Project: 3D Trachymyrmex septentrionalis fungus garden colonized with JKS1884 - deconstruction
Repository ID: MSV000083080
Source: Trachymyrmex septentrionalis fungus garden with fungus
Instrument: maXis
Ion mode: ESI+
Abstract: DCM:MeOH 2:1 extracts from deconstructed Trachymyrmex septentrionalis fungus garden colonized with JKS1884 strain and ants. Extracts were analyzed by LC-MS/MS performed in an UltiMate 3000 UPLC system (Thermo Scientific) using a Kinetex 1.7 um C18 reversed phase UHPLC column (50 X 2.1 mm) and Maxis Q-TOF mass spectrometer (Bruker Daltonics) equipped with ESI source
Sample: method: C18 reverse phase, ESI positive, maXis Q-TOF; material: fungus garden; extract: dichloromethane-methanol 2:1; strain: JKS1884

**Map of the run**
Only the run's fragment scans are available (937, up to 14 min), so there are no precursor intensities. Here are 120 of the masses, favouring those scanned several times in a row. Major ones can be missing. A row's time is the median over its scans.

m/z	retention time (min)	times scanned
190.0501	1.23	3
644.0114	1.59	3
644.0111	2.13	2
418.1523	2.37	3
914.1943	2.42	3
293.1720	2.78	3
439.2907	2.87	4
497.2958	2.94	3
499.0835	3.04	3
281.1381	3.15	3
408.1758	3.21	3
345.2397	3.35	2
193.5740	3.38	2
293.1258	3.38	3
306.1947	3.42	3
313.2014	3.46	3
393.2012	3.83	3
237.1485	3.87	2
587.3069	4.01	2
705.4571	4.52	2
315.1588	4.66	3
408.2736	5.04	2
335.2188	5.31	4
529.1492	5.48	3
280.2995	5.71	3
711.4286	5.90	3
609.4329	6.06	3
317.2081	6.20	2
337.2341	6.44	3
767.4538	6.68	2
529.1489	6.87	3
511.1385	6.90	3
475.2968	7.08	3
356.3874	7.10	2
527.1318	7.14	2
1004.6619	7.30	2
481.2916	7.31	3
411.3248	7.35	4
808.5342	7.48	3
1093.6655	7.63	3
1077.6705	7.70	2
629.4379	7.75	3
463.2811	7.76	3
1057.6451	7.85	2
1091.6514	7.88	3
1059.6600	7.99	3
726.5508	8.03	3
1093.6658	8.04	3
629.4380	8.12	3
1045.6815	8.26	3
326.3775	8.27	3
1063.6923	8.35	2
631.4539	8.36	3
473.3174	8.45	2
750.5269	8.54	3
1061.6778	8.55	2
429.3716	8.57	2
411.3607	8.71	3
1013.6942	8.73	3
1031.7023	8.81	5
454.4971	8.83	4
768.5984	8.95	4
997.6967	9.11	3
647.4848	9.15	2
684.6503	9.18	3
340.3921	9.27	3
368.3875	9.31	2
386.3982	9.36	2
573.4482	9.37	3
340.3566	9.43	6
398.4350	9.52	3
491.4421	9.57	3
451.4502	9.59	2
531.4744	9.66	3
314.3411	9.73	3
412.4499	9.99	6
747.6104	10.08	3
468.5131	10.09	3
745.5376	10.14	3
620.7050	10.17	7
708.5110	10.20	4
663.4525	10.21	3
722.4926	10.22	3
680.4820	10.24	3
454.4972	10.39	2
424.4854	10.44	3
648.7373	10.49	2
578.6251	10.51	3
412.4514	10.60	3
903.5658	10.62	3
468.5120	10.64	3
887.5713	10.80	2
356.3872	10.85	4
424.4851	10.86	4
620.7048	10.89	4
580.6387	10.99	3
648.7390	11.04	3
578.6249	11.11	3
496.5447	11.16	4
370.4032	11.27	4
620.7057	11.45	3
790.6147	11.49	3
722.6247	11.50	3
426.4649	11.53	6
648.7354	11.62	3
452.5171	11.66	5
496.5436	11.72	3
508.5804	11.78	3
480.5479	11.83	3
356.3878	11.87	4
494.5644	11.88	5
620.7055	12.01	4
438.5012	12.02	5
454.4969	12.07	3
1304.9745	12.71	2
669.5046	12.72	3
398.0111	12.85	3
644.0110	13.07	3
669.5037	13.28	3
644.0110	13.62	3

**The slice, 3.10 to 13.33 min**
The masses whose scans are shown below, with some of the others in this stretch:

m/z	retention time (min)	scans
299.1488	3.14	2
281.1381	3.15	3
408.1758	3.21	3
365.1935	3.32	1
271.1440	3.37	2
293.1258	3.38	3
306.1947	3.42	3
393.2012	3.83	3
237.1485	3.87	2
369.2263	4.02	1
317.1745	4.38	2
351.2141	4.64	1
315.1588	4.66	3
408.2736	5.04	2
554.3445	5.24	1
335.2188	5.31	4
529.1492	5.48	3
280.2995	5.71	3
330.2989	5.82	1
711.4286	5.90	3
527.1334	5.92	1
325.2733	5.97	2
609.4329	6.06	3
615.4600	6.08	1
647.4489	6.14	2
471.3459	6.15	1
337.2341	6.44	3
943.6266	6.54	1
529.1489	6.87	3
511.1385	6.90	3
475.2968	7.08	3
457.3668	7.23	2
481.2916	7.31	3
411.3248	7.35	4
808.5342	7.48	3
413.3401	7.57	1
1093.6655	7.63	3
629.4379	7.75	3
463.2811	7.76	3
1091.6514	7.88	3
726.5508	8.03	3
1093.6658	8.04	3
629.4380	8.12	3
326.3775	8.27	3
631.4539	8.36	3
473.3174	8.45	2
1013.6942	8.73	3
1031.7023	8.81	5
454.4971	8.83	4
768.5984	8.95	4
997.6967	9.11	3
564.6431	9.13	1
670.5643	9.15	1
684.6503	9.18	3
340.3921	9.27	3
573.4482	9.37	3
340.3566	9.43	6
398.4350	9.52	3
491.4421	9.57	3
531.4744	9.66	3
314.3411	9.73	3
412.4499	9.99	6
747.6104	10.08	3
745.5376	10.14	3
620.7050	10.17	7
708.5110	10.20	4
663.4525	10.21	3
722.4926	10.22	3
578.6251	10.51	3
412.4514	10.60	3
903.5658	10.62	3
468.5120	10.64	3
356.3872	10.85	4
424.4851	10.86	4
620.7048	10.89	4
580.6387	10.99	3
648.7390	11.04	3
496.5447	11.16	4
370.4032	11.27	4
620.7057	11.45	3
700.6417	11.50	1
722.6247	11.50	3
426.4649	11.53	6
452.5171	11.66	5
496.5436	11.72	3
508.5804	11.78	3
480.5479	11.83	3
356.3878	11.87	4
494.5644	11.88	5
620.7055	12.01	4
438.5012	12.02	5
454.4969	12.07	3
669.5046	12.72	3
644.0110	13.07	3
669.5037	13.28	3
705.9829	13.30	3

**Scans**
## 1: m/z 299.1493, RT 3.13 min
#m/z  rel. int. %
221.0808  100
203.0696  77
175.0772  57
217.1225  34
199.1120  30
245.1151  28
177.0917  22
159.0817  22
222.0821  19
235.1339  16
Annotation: Level 2: Hydroheptilidic-acid | C15H22O6 | [M+H]+ | CC(C)C1CCC2(O)COC(=O)C2C1C=C(CO)C(=O)O. Belongs to Lipids and lipid-like molecules / Prenol lipids.
Peak formulas, by exact mass: m/z 177.0917 C11H13O2+; m/z 199.1120 C14H15O+; m/z 203.0696 C12H11O3+; m/z 217.1225 C14H17O2+; m/z 221.0808 C12H13O4+; m/z 235.1339 C14H19O3+ (loss of CH2O2 + H2O)

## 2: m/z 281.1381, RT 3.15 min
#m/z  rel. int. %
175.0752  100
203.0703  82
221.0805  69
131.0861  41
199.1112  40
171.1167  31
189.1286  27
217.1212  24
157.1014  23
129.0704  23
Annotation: Elutes with scan 1, and the two masses fit one molecule, C15H22O6, as [M+H]+ there and [M+H-H2O]+ here. So this ion is probably C15H21O5+.
Peak formulas, by exact mass: m/z 129.0704 C10H9+; m/z 131.0861 C10H11+; m/z 157.1014 C12H13+; m/z 171.1167 C13H15+; m/z 175.0752 C11H11O2+; m/z 199.1112 C14H15O+; m/z 203.0703 C12H11O3+; m/z 221.0805 C12H13O4+ (loss of C3H8O)
Candidates for C15H20O5 [M+H]+, with the chance of each: Koningic acid, CC(C)C1CCC2(CO2)C2C(=O)OCC(C(=O)O)=CC12 (0.16); CC(C)C1CCC2=C(C(=O)OC2)C1C=C(CO)C(=O)O (0.12); none of these (0.72)

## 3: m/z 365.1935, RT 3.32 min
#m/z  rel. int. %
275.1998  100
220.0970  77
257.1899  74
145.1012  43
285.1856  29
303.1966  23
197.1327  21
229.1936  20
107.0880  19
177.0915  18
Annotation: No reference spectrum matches. Formula: undetermined. By mass alone: 145.1012 C11H13+.

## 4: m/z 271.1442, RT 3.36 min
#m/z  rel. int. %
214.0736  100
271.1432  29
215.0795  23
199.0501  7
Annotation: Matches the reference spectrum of Quinolactacin A. Formula C16H18N2O2, ion [M+H]+, structure CCC(C)C1NC(=O)c2c1n(C)c1ccccc1c2=O. Compound class: Organoheterocyclic compounds / Quinolines and derivatives.
Peak formulas, by exact mass: m/z 199.0501 C11H7N2O2+ (loss of C5H12); m/z 214.0736 C12H10N2O2+•; m/z 271.1432 C16H19N2O2+ (precursor)

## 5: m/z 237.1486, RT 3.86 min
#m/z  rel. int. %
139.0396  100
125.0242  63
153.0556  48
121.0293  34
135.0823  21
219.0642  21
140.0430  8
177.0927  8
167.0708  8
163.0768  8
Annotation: Likely formula C14H20O3 ([M+H]+, ion C14H21O3+). (p = 0.96).
Peak formulas, by exact mass: m/z 121.0293 C7H5O2+; m/z 125.0242 C6H5O3+; m/z 139.0396 C7H7O3+ (loss of C7H14); m/z 153.0556 C8H9O3+ (loss of C6H12); m/z 167.0708 C9H11O3+ (loss of C5H10)
Candidates for C14H20O3 [M+H]+, with the chance of each: 3-[(E)-dec-1-enyl]furan-2,5-dione, CCCCCCCCC=CC1=CC(=O)OC1=O (0.19); 3-(8-methylnon-1-enyl)furan-2,5-dione, CC(C)CCCCCC=CC1=CC(=O)OC1=O (0.04); none of these (0.77)

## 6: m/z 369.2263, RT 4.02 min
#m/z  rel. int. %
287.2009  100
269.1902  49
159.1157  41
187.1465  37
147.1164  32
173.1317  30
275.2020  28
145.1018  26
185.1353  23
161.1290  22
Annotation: Likely formula C20H32O6 ([M+H]+, ion C20H33O6+).

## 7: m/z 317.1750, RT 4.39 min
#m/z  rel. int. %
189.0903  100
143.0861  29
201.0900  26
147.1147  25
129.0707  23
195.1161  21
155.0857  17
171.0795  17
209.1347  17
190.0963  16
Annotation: Ion formula C19H25O4+; adduct and structure open. (p = 0.91).
Peak formulas, by exact mass: m/z 129.0707 C10H9+; m/z 143.0861 C11H11+; m/z 155.0857 C12H11+; m/z 189.0903 C12H13O2+; m/z 195.1161 C15H15+

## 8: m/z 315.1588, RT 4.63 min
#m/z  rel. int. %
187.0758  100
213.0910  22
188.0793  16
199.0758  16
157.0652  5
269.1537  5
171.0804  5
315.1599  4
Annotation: Ion formula C19H23O4+; adduct and structure open. (p = 1.00). Likely class: Prenol lipids.
Peak formulas, by exact mass: m/z 157.0652 C11H9O+; m/z 171.0804 C12H11O+; m/z 187.0758 C12H11O2+; m/z 199.0758 C13H11O2+; m/z 213.0910 C14H13O2+; m/z 269.1537 C18H21O2+ (loss of CH2O2); m/z 315.1599 C19H23O4+ (precursor)

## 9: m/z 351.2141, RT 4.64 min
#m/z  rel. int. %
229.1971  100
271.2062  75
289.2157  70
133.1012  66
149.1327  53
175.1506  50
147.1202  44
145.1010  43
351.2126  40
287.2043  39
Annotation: Best ion formula, uncertain: C20H31O5+. The call may need more than this one scan.

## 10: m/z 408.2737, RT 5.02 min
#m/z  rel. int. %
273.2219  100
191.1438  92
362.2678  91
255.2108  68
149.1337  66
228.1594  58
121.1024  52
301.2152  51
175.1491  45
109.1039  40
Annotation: Likely formula C23H37NO5 ([M+H]+, ion C23H38NO5+). (p = 0.97).
Peak formulas, by exact mass: m/z 175.1491 C13H19+; m/z 191.1438 C13H19O+; m/z 228.1594 C12H22NO3+; m/z 255.2108 C19H27+; m/z 273.2219 C19H29O+; m/z 301.2152 C20H29O2+; m/z 362.2678 C22H36NO3+ (loss of CH2O2)
Candidates for C23H37NO5 [M+H]+, with the chance of each: C=C1CCC2C(C)(C(=O)O)CCCC2(C)C1CCC(C)CC(=O)NC(C)C(=O)O (in silico) (0.09); C=C1CCC2C(C)(C(=O)NC(C)C(=O)O)CCCC2(C)C1CCC(C)CC(=O)O (in silico) (0.03); none of these (0.88)

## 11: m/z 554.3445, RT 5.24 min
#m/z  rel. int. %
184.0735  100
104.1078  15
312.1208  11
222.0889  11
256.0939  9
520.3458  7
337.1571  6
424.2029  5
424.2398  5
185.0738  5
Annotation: Likely formula C26H52NO9P ([M+H]+, ion C26H53NO9P+). (p = 0.93). Likely class: Glycerophospholipids.
Peak formulas, by exact mass: m/z 104.1078 C5H14NO+; m/z 184.0735 C5H15NO4P+; m/z 222.0889 C8H17NO4P+; m/z 256.0939 C8H19NO6P+; m/z 312.1208 C11H23NO7P+
Candidates for C26H52NO9P [M+H]+, with the chance of each: CC(=O)OC(COCCCCCCCCCCCCCCCC(=O)O)COP(=O)([O-])OCC[N+](C)(C)C (0.24); CCCCCCCCC1OC1CCCCCCCC(=O)OCC(COP(=O)([O-])OCC[N+](C)(C)C)OO (in silico) (0.05); none of these (0.71)

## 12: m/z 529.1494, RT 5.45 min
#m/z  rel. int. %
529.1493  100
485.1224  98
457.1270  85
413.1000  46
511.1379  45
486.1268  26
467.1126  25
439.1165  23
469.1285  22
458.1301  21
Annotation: Likely formula C30H24O9 ([M+H]+, ion C30H25O9+). (p = 0.93).
Peak formulas, by exact mass: m/z 439.1165 C27H19O6+ (loss of C3H6O3); m/z 457.1270 C27H21O7+ (loss of C3H4O2); m/z 467.1126 C28H19O7+ (loss of C2H6O2); m/z 469.1285 C28H21O7+ (loss of C2H4O2); m/z 485.1224 C28H21O8+ (loss of C2H4O); m/z 511.1379 C30H23O8+ (loss of H2O); m/z 529.1493 C30H25O9+ (precursor)
Candidates, with the chance of each: Chrysoaphin-sl-1, CC1OC(C)C2OC3=CC(=O)c4c(O)c5c6c7c8c9c(c(O)c1c2c9c3c47)C(=O)CC8(O)OC6C(C)OC5C as [M+H]+ (0.26); xanthoaphin, CC1OC(C)C2OC3(O)CC(=O)c4c(O)c5c6c7c8c9c(c(O)c1c2c9c3c47)C(=O)CC8(O)OC6C(C)OC5C as [M+H-H2O]+ (0.12); none of these (0.62)

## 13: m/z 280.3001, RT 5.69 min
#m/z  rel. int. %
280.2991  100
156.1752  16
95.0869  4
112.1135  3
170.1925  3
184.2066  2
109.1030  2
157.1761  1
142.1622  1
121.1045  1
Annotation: Ion formula C19H38N+; adduct and structure open. (p = 0.98).
Peak formulas, by exact mass: m/z 156.1752 C10H22N+; m/z 184.2066 C12H26N+ (loss of C7H12); m/z 280.2991 C19H38N+ (precursor)

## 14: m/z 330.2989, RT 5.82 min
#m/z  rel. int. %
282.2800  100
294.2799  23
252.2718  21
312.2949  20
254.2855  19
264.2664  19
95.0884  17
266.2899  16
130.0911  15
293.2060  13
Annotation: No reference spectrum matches. Candidate ion formulas, none certain: C19H40NO3+, score 0.09.

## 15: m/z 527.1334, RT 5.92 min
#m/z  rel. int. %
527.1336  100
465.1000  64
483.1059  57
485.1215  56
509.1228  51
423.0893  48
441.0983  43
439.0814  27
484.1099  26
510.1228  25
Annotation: Likely formula C30H22O9 ([M+H]+, ion C30H23O9+).

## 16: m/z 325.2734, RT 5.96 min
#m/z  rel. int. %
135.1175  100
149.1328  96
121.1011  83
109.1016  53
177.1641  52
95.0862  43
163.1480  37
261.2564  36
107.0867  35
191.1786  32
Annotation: Likely formula C20H36O3 ([M+H]+, ion C20H37O3+). (p = 0.92).
Peak formulas, by exact mass: m/z 95.0862 C7H11+; m/z 109.1016 C8H13+; m/z 121.1011 C9H13+; m/z 135.1175 C10H15+; m/z 149.1328 C11H17+; m/z 163.1480 C12H19+; m/z 177.1641 C13H21+; m/z 191.1786 C14H23+

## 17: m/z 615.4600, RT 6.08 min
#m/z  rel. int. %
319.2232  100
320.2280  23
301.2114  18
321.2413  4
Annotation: Ion formula C36H64NaO6+; adduct and structure open. (p = 0.96). Likely class: Fatty Acyls.
Peak formulas, by exact mass: m/z 319.2232 C18H32NaO3+

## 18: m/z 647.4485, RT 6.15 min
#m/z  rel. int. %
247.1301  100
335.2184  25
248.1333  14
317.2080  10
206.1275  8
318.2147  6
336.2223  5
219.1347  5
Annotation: Ion formula C36H64NaO8+; adduct and structure open. (p = 0.93).
Peak formulas, by exact mass: m/z 219.1347 C12H20NaO2+; m/z 247.1301 C13H20NaO3+; m/z 317.2080 C18H30NaO3+; m/z 335.2184 C18H32NaO4+

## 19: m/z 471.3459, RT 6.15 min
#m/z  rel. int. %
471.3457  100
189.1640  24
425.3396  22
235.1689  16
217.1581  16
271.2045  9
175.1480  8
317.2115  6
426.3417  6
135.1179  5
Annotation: [M+H]+ of C30H46O4, probably enoxolone, CC1(C(=O)O)CCC2(C)CCC3(C)C(=CC(=O)C4C5(C)CCC(O)C(C)(C)C5CCC43C)C2C1. (p = 0.85). Likely class: Prenol lipids.
Peak formulas, by exact mass: m/z 135.1179 C10H15+; m/z 175.1480 C13H19+; m/z 189.1640 C14H21+; m/z 217.1581 C15H21O+; m/z 235.1689 C15H23O2+; m/z 317.2115 C20H29O3+; m/z 471.3457 C30H47O4+ (precursor)
Candidates for C30H46O4 [M+H]+, with the chance of each: enoxolone, CC1(C(=O)O)CCC2(C)CCC3(C)C(=CC(=O)C4C5(C)CCC(O)C(C)(C)C5CCC43C)C2C1 (0.85); none of these (0.15)

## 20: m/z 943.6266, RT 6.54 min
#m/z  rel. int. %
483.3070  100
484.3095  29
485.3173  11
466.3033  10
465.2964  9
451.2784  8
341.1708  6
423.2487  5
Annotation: Best ion formula, uncertain: C56H88NaO10+. (p = 0.84).
Peak formulas, by exact mass: m/z 465.2964 C28H42NaO4+

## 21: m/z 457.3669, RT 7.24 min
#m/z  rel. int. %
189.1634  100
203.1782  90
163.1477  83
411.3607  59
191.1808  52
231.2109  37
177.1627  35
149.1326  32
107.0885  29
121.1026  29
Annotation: Likely formula C30H48O3 ([M+H]+, ion C30H49O3+). (p = 0.93). Likely class: Prenol lipids.
Peak formulas, by exact mass: m/z 149.1326 C11H17+; m/z 163.1477 C12H19+; m/z 189.1634 C14H21+; m/z 231.2109 C17H27+; m/z 411.3607 C29H47O+ (loss of CH2O2)

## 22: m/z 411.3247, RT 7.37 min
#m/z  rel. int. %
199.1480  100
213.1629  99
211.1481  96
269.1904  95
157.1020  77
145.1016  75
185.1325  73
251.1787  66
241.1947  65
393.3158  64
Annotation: Ion formula C28H43O2+; adduct and structure open. (p = 0.99). Likely class: Steroids and steroid derivatives.
Peak formulas, by exact mass: m/z 145.1016 C11H13+; m/z 157.1020 C12H13+; m/z 185.1325 C14H17+; m/z 199.1480 C15H19+; m/z 211.1481 C16H19+; m/z 213.1629 C16H21+; m/z 241.1947 C18H25+; m/z 251.1787 C19H23+; m/z 269.1904 C19H25O+; m/z 393.3158 C28H41O+ (loss of H2O)

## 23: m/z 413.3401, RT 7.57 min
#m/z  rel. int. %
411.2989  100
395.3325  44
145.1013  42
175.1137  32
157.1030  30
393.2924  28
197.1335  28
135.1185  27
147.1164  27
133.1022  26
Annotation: Ion formula C28H45O2+; adduct and structure open. Much of the strong signal is not assigned to this ion.

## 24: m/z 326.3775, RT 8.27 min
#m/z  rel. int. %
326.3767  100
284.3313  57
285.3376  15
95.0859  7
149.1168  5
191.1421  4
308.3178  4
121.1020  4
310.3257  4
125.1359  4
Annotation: Ion formula C22H48N+; adduct and structure open. (p = 0.98). Likely class: Organonitrogen compounds.
Peak formulas, by exact mass: m/z 284.3313 C19H42N+ (loss of C3H6); m/z 326.3767 C22H48N+ (precursor)

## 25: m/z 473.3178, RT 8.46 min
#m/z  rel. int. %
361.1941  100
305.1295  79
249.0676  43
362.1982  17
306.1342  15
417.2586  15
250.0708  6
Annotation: Likely formula C29H45O3P ([M+H]+, ion C29H46O3P+). (p = 0.94). Likely class: Benzene and substituted derivatives.
Peak formulas, by exact mass: m/z 249.0676 C13H14O3P+; m/z 305.1295 C17H22O3P+; m/z 361.1941 C21H30O3P+
Candidates for C29H45O3P [M+H]+, with the chance of each: CC(C)(C)c1ccc(OP(C)(=O)Oc2ccc(C(C)(C)C)cc2C(C)(C)C)c(C(C)(C)C)c1 (0.25); bis(2,4-ditert-butylphenyl) methyl phosphite, COP(Oc1ccc(C(C)(C)C)cc1C(C)(C)C)Oc1ccc(C(C)(C)C)cc1C(C)(C)C (0.14); Cc1cc(C(C)(C)C)c(OP(O)Oc2ccc(C(C)(C)C)cc2C(C)(C)C)c(C(C)(C)C)c1 (0.11); none of these (0.50)

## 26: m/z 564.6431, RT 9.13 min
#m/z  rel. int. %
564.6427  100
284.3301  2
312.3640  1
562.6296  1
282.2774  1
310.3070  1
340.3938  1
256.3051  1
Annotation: Ion formula C39H82N+; adduct and structure open. (p = 1.00). Likely class: Organonitrogen compounds.
Peak formulas, by exact mass: m/z 284.3301 C19H42N+; m/z 312.3640 C21H46N+; m/z 340.3938 C23H50N+; m/z 564.6427 C39H82N+ (precursor)
Candidates, with the chance of each: N-methyl-N-octadecylicosan-1-amine, CCCCCCCCCCCCCCCCCCCCN(C)CCCCCCCCCCCCCCCCCC as [M+H]+ (0.24); ethyl-methyl-dioctadecylazanium, CCCCCCCCCCCCCCCCCC[N+](C)(CC)CCCCCCCCCCCCCCCCCC as [M]+ (0.05); none of these (0.71)

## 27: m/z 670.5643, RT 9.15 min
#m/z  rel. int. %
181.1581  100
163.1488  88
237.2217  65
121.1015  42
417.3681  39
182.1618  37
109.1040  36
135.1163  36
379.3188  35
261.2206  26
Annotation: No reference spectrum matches. Formula: undetermined. By mass alone: 163.1488 C12H19+, 135.1163 C10H15+, 121.1015 C9H13+.

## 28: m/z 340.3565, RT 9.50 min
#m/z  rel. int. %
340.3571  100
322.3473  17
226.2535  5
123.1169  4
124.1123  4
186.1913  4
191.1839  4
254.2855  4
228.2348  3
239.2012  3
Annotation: Ion formula C22H46NO+; adduct and structure open. (p = 0.96).
Peak formulas, by exact mass: m/z 123.1169 C9H15+; m/z 124.1123 C8H14N+; m/z 226.2535 C15H32N+; m/z 254.2855 C17H36N+ (loss of C5H10O); m/z 322.3473 C22H44N+ (loss of H2O); m/z 340.3571 C22H46NO+ (precursor)

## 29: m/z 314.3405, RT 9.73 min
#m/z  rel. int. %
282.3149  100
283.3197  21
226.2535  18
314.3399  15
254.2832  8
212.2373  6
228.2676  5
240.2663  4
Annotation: Likely formula C20H43NO ([M+H]+, ion C20H44NO+). (p = 0.91).
Peak formulas, by exact mass: m/z 212.2373 C14H30N+; m/z 226.2535 C15H32N+ (loss of C5H12O); m/z 254.2832 C17H36N+ (loss of C3H8O); m/z 282.3149 C19H40N+ (loss of CH4O); m/z 314.3399 C20H44NO+ (precursor)

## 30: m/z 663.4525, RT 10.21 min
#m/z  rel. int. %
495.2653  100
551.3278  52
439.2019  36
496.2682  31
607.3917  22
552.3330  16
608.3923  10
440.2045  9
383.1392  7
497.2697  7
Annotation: Level 2: Tris(2,4-di-tert-butylphenyl)phosphate | C42H63O4P | [M+H]+ | CC(C)(C)c1ccc(OP(=O)(Oc2ccc(C(C)(C)C)cc2C(C)(C)C)Oc2ccc(C(C)(C)C)cc2C(C)(C)C)c(C(C)(C)C)c1. Compound class: Organic acids and derivatives / Organic phosphoric acids and derivatives.
Peak formulas, by exact mass: m/z 383.1392 C22H24O4P+; m/z 439.2019 C26H32O4P+; m/z 495.2653 C30H40O4P+; m/z 551.3278 C34H48O4P+; m/z 607.3917 C38H56O4P+ (loss of C4H8)

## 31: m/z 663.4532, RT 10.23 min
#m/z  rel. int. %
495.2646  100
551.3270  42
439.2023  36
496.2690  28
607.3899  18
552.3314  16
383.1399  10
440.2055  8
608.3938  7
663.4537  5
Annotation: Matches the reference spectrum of Tris(2,4-di-tert-butylphenyl)phosphate. Formula C42H63O4P, ion [M+H]+, structure CC(C)(C)c1ccc(OP(=O)(Oc2ccc(C(C)(C)C)cc2C(C)(C)C)Oc2ccc(C(C)(C)C)cc2C(C)(C)C)c(C(C)(C)C)c1. Class: Organic acids and derivatives / Organic phosphoric acids and derivatives.
Peak formulas, by exact mass: m/z 383.1399 C22H24O4P+; m/z 439.2023 C26H32O4P+; m/z 495.2646 C30H40O4P+; m/z 551.3270 C34H48O4P+; m/z 607.3899 C38H56O4P+ (loss of C4H8); m/z 663.4537 C42H64O4P+ (precursor)

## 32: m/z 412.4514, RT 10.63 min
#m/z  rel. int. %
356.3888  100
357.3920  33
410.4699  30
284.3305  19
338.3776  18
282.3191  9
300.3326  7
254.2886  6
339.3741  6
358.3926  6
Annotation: Ion formula C27H58NO+; adduct and structure open. (p = 0.96).
Peak formulas, by exact mass: m/z 284.3305 C19H42N+; m/z 338.3776 C23H48N+ (loss of C4H10O); m/z 356.3888 C23H50NO+ (loss of C4H8)

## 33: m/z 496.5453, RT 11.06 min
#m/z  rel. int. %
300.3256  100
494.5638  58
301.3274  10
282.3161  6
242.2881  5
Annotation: Ion formula C33H70NO+; adduct and structure open. (p = 1.00).
Peak formulas, by exact mass: m/z 282.3161 C19H40N+; m/z 300.3256 C19H42NO+

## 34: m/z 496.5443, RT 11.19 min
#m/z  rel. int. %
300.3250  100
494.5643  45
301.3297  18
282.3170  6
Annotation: Ion formula C33H70NO+; adduct and structure open. (p = 1.00).
Peak formulas, by exact mass: m/z 282.3170 C19H40N+; m/z 300.3250 C19H42NO+

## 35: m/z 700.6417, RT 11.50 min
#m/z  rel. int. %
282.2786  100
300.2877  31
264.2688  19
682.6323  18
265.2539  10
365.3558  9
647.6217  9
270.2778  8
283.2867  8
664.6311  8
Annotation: Likely formula C42H85NO6 ([M+H]+, ion C42H86NO6+). (p = 0.93). Likely class: Sphingolipids.
Peak formulas, by exact mass: m/z 264.2688 C18H34N+; m/z 265.2539 C18H33O+; m/z 282.2786 C18H36NO+; m/z 682.6323 C42H84NO5+ (loss of H2O)

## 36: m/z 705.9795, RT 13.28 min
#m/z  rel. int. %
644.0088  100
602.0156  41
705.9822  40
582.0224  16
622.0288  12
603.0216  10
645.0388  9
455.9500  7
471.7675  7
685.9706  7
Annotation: Formula C19H22FNO20S2 ([M+K]+), rings plus double bonds: 9. No structure assigned.
Peak formulas, by exact mass: m/z 602.0156 C15H21FNO19S2+; m/z 622.0288 C19H21KNO20+ (loss of HFS2); m/z 644.0088 C19H22FKO19S+•; m/z 685.9706 C19H21KNO20S2+ (loss of HF); m/z 705.9822 C19H22FKNO20S2+ (precursor)

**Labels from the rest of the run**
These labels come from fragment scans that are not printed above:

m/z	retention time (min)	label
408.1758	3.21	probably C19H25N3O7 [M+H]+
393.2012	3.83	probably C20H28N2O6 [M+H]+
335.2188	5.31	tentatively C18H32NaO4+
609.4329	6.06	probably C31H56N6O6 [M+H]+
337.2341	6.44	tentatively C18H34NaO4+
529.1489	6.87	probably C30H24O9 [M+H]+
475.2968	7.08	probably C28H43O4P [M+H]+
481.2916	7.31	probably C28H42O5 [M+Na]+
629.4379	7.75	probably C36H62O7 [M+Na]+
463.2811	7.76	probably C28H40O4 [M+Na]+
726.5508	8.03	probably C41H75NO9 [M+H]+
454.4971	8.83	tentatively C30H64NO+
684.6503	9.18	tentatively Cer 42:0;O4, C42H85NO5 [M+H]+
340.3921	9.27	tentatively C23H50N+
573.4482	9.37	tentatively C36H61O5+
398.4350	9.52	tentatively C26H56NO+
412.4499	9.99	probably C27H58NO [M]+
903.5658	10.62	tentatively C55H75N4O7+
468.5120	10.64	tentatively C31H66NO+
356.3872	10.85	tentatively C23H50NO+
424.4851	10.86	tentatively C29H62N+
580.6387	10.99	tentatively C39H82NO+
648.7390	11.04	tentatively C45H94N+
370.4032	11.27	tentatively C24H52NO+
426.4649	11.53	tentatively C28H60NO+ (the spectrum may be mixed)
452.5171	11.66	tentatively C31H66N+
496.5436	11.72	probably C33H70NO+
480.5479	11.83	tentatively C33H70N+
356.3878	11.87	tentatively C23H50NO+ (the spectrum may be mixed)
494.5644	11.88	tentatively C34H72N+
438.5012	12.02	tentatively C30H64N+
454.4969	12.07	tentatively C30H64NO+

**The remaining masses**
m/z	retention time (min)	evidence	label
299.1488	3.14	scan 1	putatively Hydroheptilidic-acid, C15H22O6 [M+H]+
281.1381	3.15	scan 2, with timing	probably [M+H-H2O]+ of the molecule that gives 299.1488 (putatively Hydroheptilidic-acid)
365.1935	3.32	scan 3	no label
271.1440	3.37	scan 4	putatively Quinolactacin A, C16H18N2O2 [M+H]+
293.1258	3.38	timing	probably [M+Na]+ of the molecule that gives 271.1440 (putatively Quinolactacin A)
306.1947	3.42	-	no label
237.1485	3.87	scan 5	probably C14H20O3 [M+H]+
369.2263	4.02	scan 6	probably C20H32O6 [M+H]+
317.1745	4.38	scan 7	C19H25O4+
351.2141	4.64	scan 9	tentatively C20H31O5+
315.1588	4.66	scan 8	C19H23O4+
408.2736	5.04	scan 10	probably C23H37NO5 [M+H]+
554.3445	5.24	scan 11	probably C26H52NO9P [M+H]+
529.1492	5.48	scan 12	probably C30H24O9 [M+H]+
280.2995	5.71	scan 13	C19H38N+
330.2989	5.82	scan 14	no label
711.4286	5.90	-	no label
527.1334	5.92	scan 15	probably C30H22O9 [M+H]+
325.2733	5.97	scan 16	probably C20H36O3 [M+H]+
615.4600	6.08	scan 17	C36H64NaO6+
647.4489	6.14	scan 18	C36H64NaO8+
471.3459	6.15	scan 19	likely enoxolone, C30H46O4 [M+H]+
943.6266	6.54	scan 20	tentatively C56H88NaO10+
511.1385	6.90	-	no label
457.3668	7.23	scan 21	probably C30H48O3 [M+H]+
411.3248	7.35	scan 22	C28H43O2+
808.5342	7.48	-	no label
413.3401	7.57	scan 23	probably C28H45O2+ (the spectrum may be mixed)
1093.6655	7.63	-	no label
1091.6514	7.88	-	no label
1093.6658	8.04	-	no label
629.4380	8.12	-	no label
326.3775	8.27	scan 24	C22H48N+
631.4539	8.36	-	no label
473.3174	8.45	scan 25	probably C29H45O3P [M+H]+
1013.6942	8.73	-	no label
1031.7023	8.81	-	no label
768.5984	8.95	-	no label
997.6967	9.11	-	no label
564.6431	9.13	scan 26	C39H82N+
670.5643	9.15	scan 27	no label
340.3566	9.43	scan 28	C22H46NO+
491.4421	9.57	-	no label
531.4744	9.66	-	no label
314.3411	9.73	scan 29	probably C20H43NO [M+H]+
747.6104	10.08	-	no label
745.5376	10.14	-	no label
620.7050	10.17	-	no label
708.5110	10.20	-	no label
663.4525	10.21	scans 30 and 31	putatively Tris(2,4-di-tert-butylphenyl)phosphate, C42H63O4P [M+H]+, usually a lab contaminant
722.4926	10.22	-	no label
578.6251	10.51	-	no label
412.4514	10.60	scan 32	C27H58NO+
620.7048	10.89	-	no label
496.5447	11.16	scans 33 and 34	C33H70NO+
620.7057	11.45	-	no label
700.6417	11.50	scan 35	probably C42H85NO6 [M+H]+
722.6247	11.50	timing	probably [M+Na]+ of the molecule that gives 700.6417 (C42H85NO6)
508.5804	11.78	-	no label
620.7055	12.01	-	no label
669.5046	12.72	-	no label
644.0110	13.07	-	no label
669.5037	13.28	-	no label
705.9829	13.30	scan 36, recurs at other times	probably C19H22FNO20S2 [M+K]+ (perhaps background, or a peak's tail)

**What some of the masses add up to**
- At 3.14 min, 2 masses probably come from one molecule, putatively Hydroheptilidic-acid (C15H22O6): 299.1488 [M+H]+ and 281.1381 [M+H-H2O]+.
- At 3.37 min, 2 masses probably come from one molecule, putatively Quinolactacin A (C16H18N2O2): 271.1440 [M+H]+ and 293.1258 [M+Na]+.
- At 11.50 min, 2 masses probably come from one molecule, C42H85NO6: 700.6417 [M+H]+ and 722.6247 [M+Na]+.